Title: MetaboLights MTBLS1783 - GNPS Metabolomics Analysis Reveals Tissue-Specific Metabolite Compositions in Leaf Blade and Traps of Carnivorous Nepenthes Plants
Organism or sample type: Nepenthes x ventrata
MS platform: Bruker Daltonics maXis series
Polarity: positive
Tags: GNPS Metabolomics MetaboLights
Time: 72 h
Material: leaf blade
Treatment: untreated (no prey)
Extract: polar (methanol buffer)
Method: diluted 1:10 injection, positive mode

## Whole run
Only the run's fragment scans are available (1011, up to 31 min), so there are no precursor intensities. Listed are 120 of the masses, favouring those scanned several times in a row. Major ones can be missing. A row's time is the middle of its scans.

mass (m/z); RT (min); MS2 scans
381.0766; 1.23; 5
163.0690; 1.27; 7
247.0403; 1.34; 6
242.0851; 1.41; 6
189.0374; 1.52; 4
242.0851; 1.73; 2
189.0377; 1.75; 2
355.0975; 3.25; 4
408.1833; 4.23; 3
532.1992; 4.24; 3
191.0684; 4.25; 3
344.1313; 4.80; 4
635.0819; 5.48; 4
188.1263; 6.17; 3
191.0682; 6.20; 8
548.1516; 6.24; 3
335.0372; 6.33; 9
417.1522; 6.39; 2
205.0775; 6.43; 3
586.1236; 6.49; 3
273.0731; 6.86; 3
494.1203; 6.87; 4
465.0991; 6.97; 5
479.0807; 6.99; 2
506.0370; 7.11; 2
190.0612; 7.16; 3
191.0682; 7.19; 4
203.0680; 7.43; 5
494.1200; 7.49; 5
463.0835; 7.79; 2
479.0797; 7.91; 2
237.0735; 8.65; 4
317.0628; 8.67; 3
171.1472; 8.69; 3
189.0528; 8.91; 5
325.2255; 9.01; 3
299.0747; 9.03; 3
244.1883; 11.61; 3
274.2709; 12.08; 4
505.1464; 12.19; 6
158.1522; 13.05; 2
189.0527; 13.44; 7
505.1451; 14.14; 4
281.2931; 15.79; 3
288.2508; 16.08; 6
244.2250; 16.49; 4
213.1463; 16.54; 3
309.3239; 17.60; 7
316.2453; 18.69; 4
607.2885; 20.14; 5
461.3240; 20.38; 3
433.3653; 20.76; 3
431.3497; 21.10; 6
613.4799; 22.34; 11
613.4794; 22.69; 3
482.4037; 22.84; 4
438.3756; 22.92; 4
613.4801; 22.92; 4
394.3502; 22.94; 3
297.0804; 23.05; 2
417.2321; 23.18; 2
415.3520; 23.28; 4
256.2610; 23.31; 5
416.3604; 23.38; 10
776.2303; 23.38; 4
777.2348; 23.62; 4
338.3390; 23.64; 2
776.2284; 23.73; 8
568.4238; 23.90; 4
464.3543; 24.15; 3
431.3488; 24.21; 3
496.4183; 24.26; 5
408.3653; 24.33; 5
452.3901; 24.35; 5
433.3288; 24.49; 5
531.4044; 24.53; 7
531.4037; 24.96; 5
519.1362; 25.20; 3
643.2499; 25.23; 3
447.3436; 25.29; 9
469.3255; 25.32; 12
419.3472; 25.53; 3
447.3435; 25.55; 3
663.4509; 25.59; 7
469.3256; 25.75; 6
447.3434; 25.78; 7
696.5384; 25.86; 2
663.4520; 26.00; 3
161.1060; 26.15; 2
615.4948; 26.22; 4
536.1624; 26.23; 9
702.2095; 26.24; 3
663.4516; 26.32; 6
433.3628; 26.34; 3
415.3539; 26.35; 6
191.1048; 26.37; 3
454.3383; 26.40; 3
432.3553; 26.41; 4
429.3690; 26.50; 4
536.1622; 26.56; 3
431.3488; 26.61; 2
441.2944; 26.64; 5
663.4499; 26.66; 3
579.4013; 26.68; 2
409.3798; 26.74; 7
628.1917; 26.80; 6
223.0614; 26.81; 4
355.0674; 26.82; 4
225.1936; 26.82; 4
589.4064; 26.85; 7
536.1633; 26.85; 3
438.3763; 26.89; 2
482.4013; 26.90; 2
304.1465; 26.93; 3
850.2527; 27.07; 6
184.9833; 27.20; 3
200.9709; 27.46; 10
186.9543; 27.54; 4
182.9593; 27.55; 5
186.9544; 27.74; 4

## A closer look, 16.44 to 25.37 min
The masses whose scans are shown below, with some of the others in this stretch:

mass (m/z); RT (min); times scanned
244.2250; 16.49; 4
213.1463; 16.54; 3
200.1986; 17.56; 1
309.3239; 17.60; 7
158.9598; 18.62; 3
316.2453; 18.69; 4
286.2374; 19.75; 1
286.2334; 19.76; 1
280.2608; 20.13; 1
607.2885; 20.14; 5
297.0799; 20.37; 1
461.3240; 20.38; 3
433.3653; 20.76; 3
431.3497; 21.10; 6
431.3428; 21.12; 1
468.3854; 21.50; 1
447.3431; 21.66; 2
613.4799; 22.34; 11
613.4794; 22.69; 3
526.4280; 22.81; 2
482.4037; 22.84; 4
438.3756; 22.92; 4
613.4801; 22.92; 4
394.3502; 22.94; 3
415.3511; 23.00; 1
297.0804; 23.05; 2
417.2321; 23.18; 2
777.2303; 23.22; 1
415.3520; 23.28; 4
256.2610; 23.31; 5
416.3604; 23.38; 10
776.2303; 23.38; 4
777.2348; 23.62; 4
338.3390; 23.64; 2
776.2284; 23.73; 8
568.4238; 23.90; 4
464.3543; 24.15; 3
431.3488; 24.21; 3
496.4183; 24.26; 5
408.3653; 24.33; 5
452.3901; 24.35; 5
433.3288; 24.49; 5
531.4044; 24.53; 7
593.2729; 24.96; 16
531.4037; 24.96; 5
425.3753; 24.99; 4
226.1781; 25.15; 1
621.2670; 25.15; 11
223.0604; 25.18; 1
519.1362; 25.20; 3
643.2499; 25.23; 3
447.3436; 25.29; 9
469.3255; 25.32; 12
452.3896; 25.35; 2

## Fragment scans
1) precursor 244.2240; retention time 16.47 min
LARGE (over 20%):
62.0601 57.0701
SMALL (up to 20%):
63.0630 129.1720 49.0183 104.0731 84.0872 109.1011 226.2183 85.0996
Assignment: [M+H]+ of C14H29NO2; a weak lead is N-lauroylethanolamine, CCCCCCCCCCCC(=O)NCCO or something close to it. A better scan would help confirm this. Estimated probability 0.65.
Possible structures for C14H29NO2 [M+H]+ (probability): N-lauroylethanolamine, CCCCCCCCCCCC(=O)NCCO 0.30; not listed 0.70
Peaks: 109.1011: C8H13+; 62.0601: C2H8NO+; 57.0701: C4H9+

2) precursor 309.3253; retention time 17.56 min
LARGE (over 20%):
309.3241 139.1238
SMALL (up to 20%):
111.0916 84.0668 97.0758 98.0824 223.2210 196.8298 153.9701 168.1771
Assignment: [M+H]+ of C20H40N2; a weak lead is 2-heptadecyl-4,5-dihydro-1H-imidazole, CCCCCCCCCCCCCCCCCC1=NCCN1 or something close to it. Estimated probability 0.60.
Peaks: 309.3241: C20H41N2+ precursor; 139.1238: C8H15N2+; 111.0916: C6H11N2+; 97.0758: C5H9N2+

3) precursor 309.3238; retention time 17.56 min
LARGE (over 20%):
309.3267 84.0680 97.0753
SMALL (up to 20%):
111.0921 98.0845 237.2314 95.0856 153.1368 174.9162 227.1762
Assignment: Tentative composition C20H41N2+. Estimated probability 0.73.
Possible structures for C20H40N2 [M+H]+ (probability): 2-heptadecyl-4,5-dihydro-1H-imidazole, CCCCCCCCCCCCCCCCCC1=NCCN1 0.39; 1-ethyl-2-pentadecyl-4,5-dihydroimidazole, CCCCCCCCCCCCCCCC1=NCCN1CC 0.12; not listed 0.49
Peaks: 309.3267: C20H41N2+ precursor; 237.2314: C15H29N2+; 111.0921: C6H11N2+; 97.0753: C5H9N2+; 95.0856: C7H11+

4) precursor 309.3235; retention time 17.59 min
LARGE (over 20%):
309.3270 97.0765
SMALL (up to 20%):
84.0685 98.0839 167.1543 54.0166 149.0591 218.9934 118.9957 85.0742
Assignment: [M+H]+ of C20H40N2; a weak lead is 2-heptadecyl-4,5-dihydro-1H-imidazole, CCCCCCCCCCCCCCCCCC1=NCCN1 or something close to it. Estimated probability 0.59.
Peaks: 309.3270: C20H41N2+ precursor; 167.1543: C10H19N2+; 97.0765: C5H9N2+

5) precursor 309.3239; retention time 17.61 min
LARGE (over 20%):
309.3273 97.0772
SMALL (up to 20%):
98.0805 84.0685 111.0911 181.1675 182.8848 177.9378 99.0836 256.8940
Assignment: Ion C20H41N2+, likely [M+H]+ of C20H40N2; structure open.

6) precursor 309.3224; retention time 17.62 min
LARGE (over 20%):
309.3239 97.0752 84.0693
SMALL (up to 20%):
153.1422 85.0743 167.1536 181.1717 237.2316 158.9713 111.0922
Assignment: No confident match or formula.

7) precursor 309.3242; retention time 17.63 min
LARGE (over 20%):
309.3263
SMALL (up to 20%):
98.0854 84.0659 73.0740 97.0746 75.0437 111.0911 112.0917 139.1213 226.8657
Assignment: Tentative composition C20H41N2+.

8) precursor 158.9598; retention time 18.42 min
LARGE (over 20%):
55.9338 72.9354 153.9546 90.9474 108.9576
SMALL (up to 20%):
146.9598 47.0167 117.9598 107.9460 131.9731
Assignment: Likely inorganic or metal-containing ion. Estimated probability 0.80.

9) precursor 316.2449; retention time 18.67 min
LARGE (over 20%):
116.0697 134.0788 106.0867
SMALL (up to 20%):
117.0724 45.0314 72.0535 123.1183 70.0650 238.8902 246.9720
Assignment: Tentative composition C17H34NO4+. A better scan would help confirm this. Estimated probability 0.74.
Peaks: 116.0697: C5H10NO2+; 106.0867: C4H12NO2+; 70.0650: C4H8N+

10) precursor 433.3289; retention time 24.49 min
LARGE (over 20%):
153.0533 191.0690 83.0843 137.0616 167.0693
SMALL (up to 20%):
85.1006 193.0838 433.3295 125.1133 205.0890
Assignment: The ion is C27H45O4+. Estimated probability 0.93.
Possible structures for C27H44O4 [M+H]+ (probability): Cc1cc(O)cc2c1OC(C)(CCCC(C)CCCC(C)CCCC(C)C(=O)O)CC2 0.14; not listed 0.86
Peaks: 433.3295: C27H45O4+ precursor; 191.0690: C11H11O3+; 167.0693: C9H11O3+; 153.0533: C8H9O3+; 85.1006: C6H13+; 83.0843: C6H11+

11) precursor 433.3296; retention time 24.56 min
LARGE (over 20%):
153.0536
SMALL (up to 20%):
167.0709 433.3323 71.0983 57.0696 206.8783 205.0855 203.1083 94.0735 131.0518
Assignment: The ion is C27H45O4+. Estimated probability 0.90.
Peaks: 433.3323: C27H45O4+ precursor; 205.0855: C12H13O3+; 167.0709: C9H11O3+; 153.0536: C8H9O3+; 57.0696: C4H9+

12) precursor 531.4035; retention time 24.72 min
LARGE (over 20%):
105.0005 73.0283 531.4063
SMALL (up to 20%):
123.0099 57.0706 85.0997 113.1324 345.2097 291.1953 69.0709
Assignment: Level 3: C30H58O5S | [M+H]+ | CCCCCCCCCCCCOC(=O)CCSCCC(=O)OCCCCCCC(O)CCCCC or isomer The spectrum does not place double bonds or branches.
Peaks: 531.4063: C30H59O5S+ precursor; 345.2097: C18H33O4S+; 291.1953: C18H27O3+; 123.0099: C3H7O3S+; 113.1324: C8H17+; 105.0005: C3H5O2S+; 73.0283: C3H5O2+

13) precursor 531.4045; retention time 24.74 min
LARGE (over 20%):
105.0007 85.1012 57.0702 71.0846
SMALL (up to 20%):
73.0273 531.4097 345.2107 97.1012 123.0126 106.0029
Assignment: Level 3: C30H58O5S | [M+H]+ | CCCCCCCCCCCCOC(=O)CCSCCC(=O)OCCCCCCC(O)CCCCC or isomer Chain, branch and double-bond positions are not determined. Class: Organic acids and derivatives / Carboxylic acids and derivatives.
Peaks: 531.4097: C30H59O5S+ precursor; 345.2107: C18H33O4S+; 105.0007: C3H5O2S+; 97.1012: C7H13+; 85.1012: C6H13+; 73.0273: C3H5O2+; 71.0846: C5H11+

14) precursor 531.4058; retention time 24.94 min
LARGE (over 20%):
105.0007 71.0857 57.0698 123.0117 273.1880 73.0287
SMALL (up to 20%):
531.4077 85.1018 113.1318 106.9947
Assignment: Ion C30H59O5S+, likely [M+H]+ of C30H58O5S; structure open. Estimated probability 0.97. Class: Carboxylic acids and derivatives.
Possible structures for C30H58O5S [M+H]+ (probability): Didodecyl 3,3'-sulphinylbispropionate, CCCCCCCCCCCCOC(=O)CC[S+]([O-])CCC(=O)OCCCCCCCCCCCC 0.24; CCCCCCCCCCCCOC(=O)CCSCC(O)C(=O)OCCCCCCCCCCCC 0.15; CCCCCCCCCCCCOC(=O)CCSCCC(=O)OCCCCCCC(O)CCCCC 0.05; CCCCCCCCCCCCOC(=O)CCSCCC(=O)OCCCCCCCCCCCCO (in silico) 0.04; not listed 0.52
Peaks: 531.4077: C30H59O5S+ precursor; 273.1880: C15H29O2S+; 123.0117: C3H7O3S+; 113.1318: C8H17+; 105.0007: C3H5O2S+; 85.1018: C6H13+; 73.0287: C3H5O2+; 71.0857: C5H11+; 57.0698: C4H9+

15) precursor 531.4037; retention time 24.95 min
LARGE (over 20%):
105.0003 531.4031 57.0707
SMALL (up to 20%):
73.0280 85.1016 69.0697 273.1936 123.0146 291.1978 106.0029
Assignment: C30H58O5S, [M+H]+: CCCCCCCCCCCCOC(=O)CCSCCC(=O)OCCCCCCC(O)CCCCC or an isomer (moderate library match). Chain isomers are possible.
Peaks: 531.4031: C30H59O5S+ precursor; 291.1978: C15H31O3S+; 105.0003: C3H5O2S+; 85.1016: C6H13+; 73.0280: C3H5O2+

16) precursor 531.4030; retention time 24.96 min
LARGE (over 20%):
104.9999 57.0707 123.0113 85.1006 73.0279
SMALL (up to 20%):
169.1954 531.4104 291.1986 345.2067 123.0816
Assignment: Likely CCCCCCCCCCCCOC(=O)CCSCCC(=O)OCCCCCCC(O)CCCCC or a close isomer (C30H58O5S, [M+H]+). Estimated probability 0.81. Class: Carboxylic acids and derivatives.
Peaks: 531.4104: C30H59O5S+ precursor; 345.2067: C18H33O4S+; 291.1986: C15H31O3S+; 169.1954: C12H25+; 123.0113: C3H7O3S+; 104.9999: C3H5O2S+; 85.1006: C6H13+; 73.0279: C3H5O2+; 57.0707: C4H9+

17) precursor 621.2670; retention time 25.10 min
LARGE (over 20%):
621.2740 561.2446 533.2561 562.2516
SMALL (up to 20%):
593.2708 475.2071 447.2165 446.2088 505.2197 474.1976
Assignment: Neutral losses: CO to 593.2708, C2H4O2 to 561.2446.

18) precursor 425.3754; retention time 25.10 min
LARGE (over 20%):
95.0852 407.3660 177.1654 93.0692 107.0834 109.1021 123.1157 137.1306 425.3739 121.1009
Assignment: The ion is C30H49O+. Estimated probability 0.99.
Peaks: 425.3739: C30H49O+ precursor; 407.3660: C30H47+; 123.1157: C9H15+; 121.1009: C9H13+; 109.1021: C8H13+; 95.0852: C7H11+; 93.0692: C7H9+

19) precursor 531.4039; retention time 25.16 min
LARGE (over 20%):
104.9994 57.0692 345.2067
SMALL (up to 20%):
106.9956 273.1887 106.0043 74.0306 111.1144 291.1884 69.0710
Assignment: [M+H]+ of C30H58O5S; a weak lead is CCCCCCCCCCCCOC(=O)CCSCCC(=O)OCCCCCCC(O)CCCCC or something close to it. Estimated probability 0.68.
Peaks: 345.2067: C18H33O4S+; 273.1887: C15H29O2S+; 104.9994: C3H5O2S+; 69.0710: C5H9+; 57.0692: C4H9+

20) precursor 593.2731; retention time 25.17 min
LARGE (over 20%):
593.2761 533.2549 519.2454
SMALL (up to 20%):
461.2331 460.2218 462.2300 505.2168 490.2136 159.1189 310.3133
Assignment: Tentative composition C35H37N4O5+. Estimated probability 0.57.
Peaks: 593.2761: C35H37N4O5+ precursor; 533.2549: C33H33N4O3+; 505.2168: C35H27N3O+•; 490.2136: C31H28N3O3+; 461.2331: C30H29N4O+; 460.2218: C27H30N3O4+

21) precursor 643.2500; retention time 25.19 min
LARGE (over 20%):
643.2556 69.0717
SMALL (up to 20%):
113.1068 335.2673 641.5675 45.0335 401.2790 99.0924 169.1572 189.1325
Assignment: Tentative composition C36H36N4NaO6+. Another ion of the same compound would help confirm this.

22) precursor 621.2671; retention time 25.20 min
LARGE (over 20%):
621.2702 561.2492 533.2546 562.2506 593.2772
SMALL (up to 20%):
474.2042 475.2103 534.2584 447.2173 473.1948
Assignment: Ion C36H37N4O6+, likely [M+H]+ of C36H36N4O6; structure open. Estimated probability 0.75. Class: Tetrapyrroles and derivatives.
Peaks: 621.2702: C36H37N4O6+ precursor; 593.2772: C35H37N4O5+; 561.2492: C34H33N4O4+; 533.2546: C33H33N4O3+

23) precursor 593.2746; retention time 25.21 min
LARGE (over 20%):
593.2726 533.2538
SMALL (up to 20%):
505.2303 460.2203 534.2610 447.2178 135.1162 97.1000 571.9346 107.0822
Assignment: Tentative composition C35H37N4O5+. Estimated probability 0.53.
Peaks: 593.2726: C35H37N4O5+ precursor; 533.2538: C33H33N4O3+; 460.2203: C27H30N3O4+; 447.2178: C29H27N4O+; 135.1162: C10H15+; 107.0822: C3H11N2O2+; 97.1000: C7H13+

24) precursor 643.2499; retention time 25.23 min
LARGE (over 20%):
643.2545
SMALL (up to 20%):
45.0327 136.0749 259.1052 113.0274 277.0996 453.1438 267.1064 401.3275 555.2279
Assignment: Comes out with scan 22, and the two masses fit one molecule, C36H36N4O6, as [M+H]+ there and [M+Na]+ here. So this ion is probably C36H36N4NaO6+.
Peaks: 643.2545: C36H36N4NaO6+ precursor; 136.0749: C8H10NO+; 45.0327: C2H5O+

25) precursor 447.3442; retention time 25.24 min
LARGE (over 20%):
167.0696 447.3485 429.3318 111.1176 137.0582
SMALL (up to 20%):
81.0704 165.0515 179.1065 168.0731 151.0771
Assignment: Tentative composition C28H47O4+. Estimated probability 0.80.
Peaks: 447.3485: C28H47O4+ precursor; 179.1065: C11H15O2+; 167.0696: C9H11O3+; 137.0582: C8H9O2+; 111.1176: C8H15+; 81.0704: C6H9+

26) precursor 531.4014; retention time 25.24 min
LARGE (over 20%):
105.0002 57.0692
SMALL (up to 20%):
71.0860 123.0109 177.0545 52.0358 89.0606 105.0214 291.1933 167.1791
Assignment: Tentative composition C33H55O5+. Some main peaks are unassigned, so the spectrum may be mixed.

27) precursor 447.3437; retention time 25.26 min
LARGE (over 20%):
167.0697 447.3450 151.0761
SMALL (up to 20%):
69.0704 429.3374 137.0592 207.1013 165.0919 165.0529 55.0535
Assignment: The ion is C28H47O4+. Estimated probability 0.91.
Peaks: 447.3450: C28H47O4+ precursor; 429.3374: C28H45O3+; 207.1013: C12H15O3+; 167.0697: C9H11O3+; 165.0919: C10H13O2+; 151.0761: C9H11O2+; 137.0592: C8H9O2+; 69.0704: C5H9+; 55.0535: C4H7+

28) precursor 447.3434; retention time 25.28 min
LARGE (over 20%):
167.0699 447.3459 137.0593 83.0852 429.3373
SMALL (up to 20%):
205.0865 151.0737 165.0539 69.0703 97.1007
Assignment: The ion is C28H47O4+. Estimated probability 0.91.
Peaks: 447.3459: C28H47O4+ precursor; 429.3373: C28H45O3+; 205.0865: C12H13O3+; 167.0699: C9H11O3+; 165.0539: C9H9O3+; 137.0593: C8H9O2+; 97.1007: C7H13+; 83.0852: C6H11+; 69.0703: C5H9+

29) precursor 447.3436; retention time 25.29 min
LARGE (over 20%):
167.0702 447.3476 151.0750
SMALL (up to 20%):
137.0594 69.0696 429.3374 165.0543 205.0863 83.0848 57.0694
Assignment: The ion is C28H47O4+. Estimated probability 0.91.
Peaks: 447.3476: C28H47O4+ precursor; 429.3374: C28H45O3+; 205.0863: C12H13O3+; 167.0702: C9H11O3+; 165.0543: C9H9O3+; 151.0750: C9H11O2+; 137.0594: C8H9O2+; 83.0848: C6H11+; 69.0696: C5H9+; 57.0694: C4H9+

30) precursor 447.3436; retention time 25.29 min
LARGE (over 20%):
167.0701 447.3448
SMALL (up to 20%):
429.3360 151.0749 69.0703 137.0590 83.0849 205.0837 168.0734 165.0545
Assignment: The ion is C28H47O4+. Estimated probability 0.91.
Peaks: 447.3448: C28H47O4+ precursor; 429.3360: C28H45O3+; 167.0701: C9H11O3+; 165.0545: C9H9O3+; 151.0749: C9H11O2+; 137.0590: C8H9O2+; 83.0849: C6H11+; 69.0703: C5H9+

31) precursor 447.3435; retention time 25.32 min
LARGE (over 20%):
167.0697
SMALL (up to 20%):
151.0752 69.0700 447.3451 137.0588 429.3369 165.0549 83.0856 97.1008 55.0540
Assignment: The ion is C28H47O4+. Estimated probability 0.91.
Peaks: 447.3451: C28H47O4+ precursor; 429.3369: C28H45O3+; 167.0697: C9H11O3+; 165.0549: C9H9O3+; 151.0752: C9H11O2+; 137.0588: C8H9O2+; 97.1008: C7H13+; 83.0856: C6H11+; 69.0700: C5H9+; 55.0540: C4H7+

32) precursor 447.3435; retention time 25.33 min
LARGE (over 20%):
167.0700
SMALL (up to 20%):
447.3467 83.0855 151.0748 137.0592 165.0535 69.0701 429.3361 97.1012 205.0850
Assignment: The ion is C28H47O4+. Estimated probability 0.91.
Peaks: 447.3467: C28H47O4+ precursor; 429.3361: C28H45O3+; 205.0850: C12H13O3+; 167.0700: C9H11O3+; 165.0535: C9H9O3+; 151.0748: C9H11O2+; 137.0592: C8H9O2+; 97.1012: C7H13+; 83.0855: C6H11+; 69.0701: C5H9+

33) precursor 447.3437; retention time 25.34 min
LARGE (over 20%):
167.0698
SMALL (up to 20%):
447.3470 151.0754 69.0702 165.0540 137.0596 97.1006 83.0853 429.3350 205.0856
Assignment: The ion is C28H47O4+. Estimated probability 0.91.
Peaks: 447.3470: C28H47O4+ precursor; 429.3350: C28H45O3+; 205.0856: C12H13O3+; 167.0698: C9H11O3+; 165.0540: C9H9O3+; 151.0754: C9H11O2+; 137.0596: C8H9O2+; 97.1006: C7H13+; 83.0853: C6H11+; 69.0702: C5H9+

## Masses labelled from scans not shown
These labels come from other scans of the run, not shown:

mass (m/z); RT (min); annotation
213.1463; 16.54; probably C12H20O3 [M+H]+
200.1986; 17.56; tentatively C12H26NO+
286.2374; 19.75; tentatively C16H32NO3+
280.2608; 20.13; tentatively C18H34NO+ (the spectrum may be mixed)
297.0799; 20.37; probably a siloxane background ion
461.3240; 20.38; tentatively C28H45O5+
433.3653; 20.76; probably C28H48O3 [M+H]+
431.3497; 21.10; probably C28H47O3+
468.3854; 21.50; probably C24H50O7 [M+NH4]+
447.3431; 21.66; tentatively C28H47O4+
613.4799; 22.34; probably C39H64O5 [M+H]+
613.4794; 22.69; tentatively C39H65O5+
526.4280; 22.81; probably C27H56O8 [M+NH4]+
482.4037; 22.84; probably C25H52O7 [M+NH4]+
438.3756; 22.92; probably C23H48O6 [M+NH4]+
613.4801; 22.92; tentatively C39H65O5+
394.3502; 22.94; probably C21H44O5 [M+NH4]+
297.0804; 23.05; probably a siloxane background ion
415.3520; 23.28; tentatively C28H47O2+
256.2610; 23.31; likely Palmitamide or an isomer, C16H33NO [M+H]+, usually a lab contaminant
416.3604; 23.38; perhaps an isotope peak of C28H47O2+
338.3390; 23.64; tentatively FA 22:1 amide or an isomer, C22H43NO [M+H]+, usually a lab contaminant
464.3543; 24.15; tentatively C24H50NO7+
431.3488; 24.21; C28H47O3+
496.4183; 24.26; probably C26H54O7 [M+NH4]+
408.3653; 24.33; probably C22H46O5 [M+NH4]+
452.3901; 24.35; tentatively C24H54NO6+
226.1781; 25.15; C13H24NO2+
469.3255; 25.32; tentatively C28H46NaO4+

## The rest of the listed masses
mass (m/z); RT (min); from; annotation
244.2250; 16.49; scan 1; tentatively N-lauroylethanolamine or an isomer, C14H29NO2 [M+H]+
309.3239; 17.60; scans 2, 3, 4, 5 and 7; tentatively 2-heptadecyl-4,5-dihydro-1H-imidazole or an isomer, C20H40N2 [M+H]+, usually a lab contaminant
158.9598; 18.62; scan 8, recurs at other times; probably an inorganic or metal-containing ion (perhaps background, or a peak's tail)
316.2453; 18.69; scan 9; tentatively C17H34NO4+
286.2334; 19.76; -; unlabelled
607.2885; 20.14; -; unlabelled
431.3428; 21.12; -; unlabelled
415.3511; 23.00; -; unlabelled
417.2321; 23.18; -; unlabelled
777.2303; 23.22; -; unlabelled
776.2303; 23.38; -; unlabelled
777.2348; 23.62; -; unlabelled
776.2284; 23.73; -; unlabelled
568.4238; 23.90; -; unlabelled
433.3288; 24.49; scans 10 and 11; C27H45O4+
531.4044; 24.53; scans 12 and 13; tentatively CCCCCCCCCCCCOC(=O)CCSCCC(=O)OCCCCCCC(O)CCCCC or an isomer, C30H58O5S [M+H]+, usually a lab contaminant
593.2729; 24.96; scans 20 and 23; tentatively C35H37N4O5+
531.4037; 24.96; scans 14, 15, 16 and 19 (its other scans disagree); likely CCCCCCCCCCCCOC(=O)CCSCCC(=O)OCCCCCCC(O)CCCCC or an isomer, C30H58O5S [M+H]+, usually a lab contaminant
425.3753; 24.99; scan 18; C30H49O+
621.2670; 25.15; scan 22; probably C36H36N4O6 [M+H]+
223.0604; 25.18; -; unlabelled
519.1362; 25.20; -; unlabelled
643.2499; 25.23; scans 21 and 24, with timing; probably [M+Na]+ of the molecule that gives 621.2670 (C36H36N4O6)
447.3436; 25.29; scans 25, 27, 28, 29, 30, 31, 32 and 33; tentatively C28H47O4+
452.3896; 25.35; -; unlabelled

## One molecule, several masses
- At 25.15 min, 2 masses probably come from one molecule, C36H36N4O6: 621.2670 [M+H]+ and 643.2499 [M+Na]+.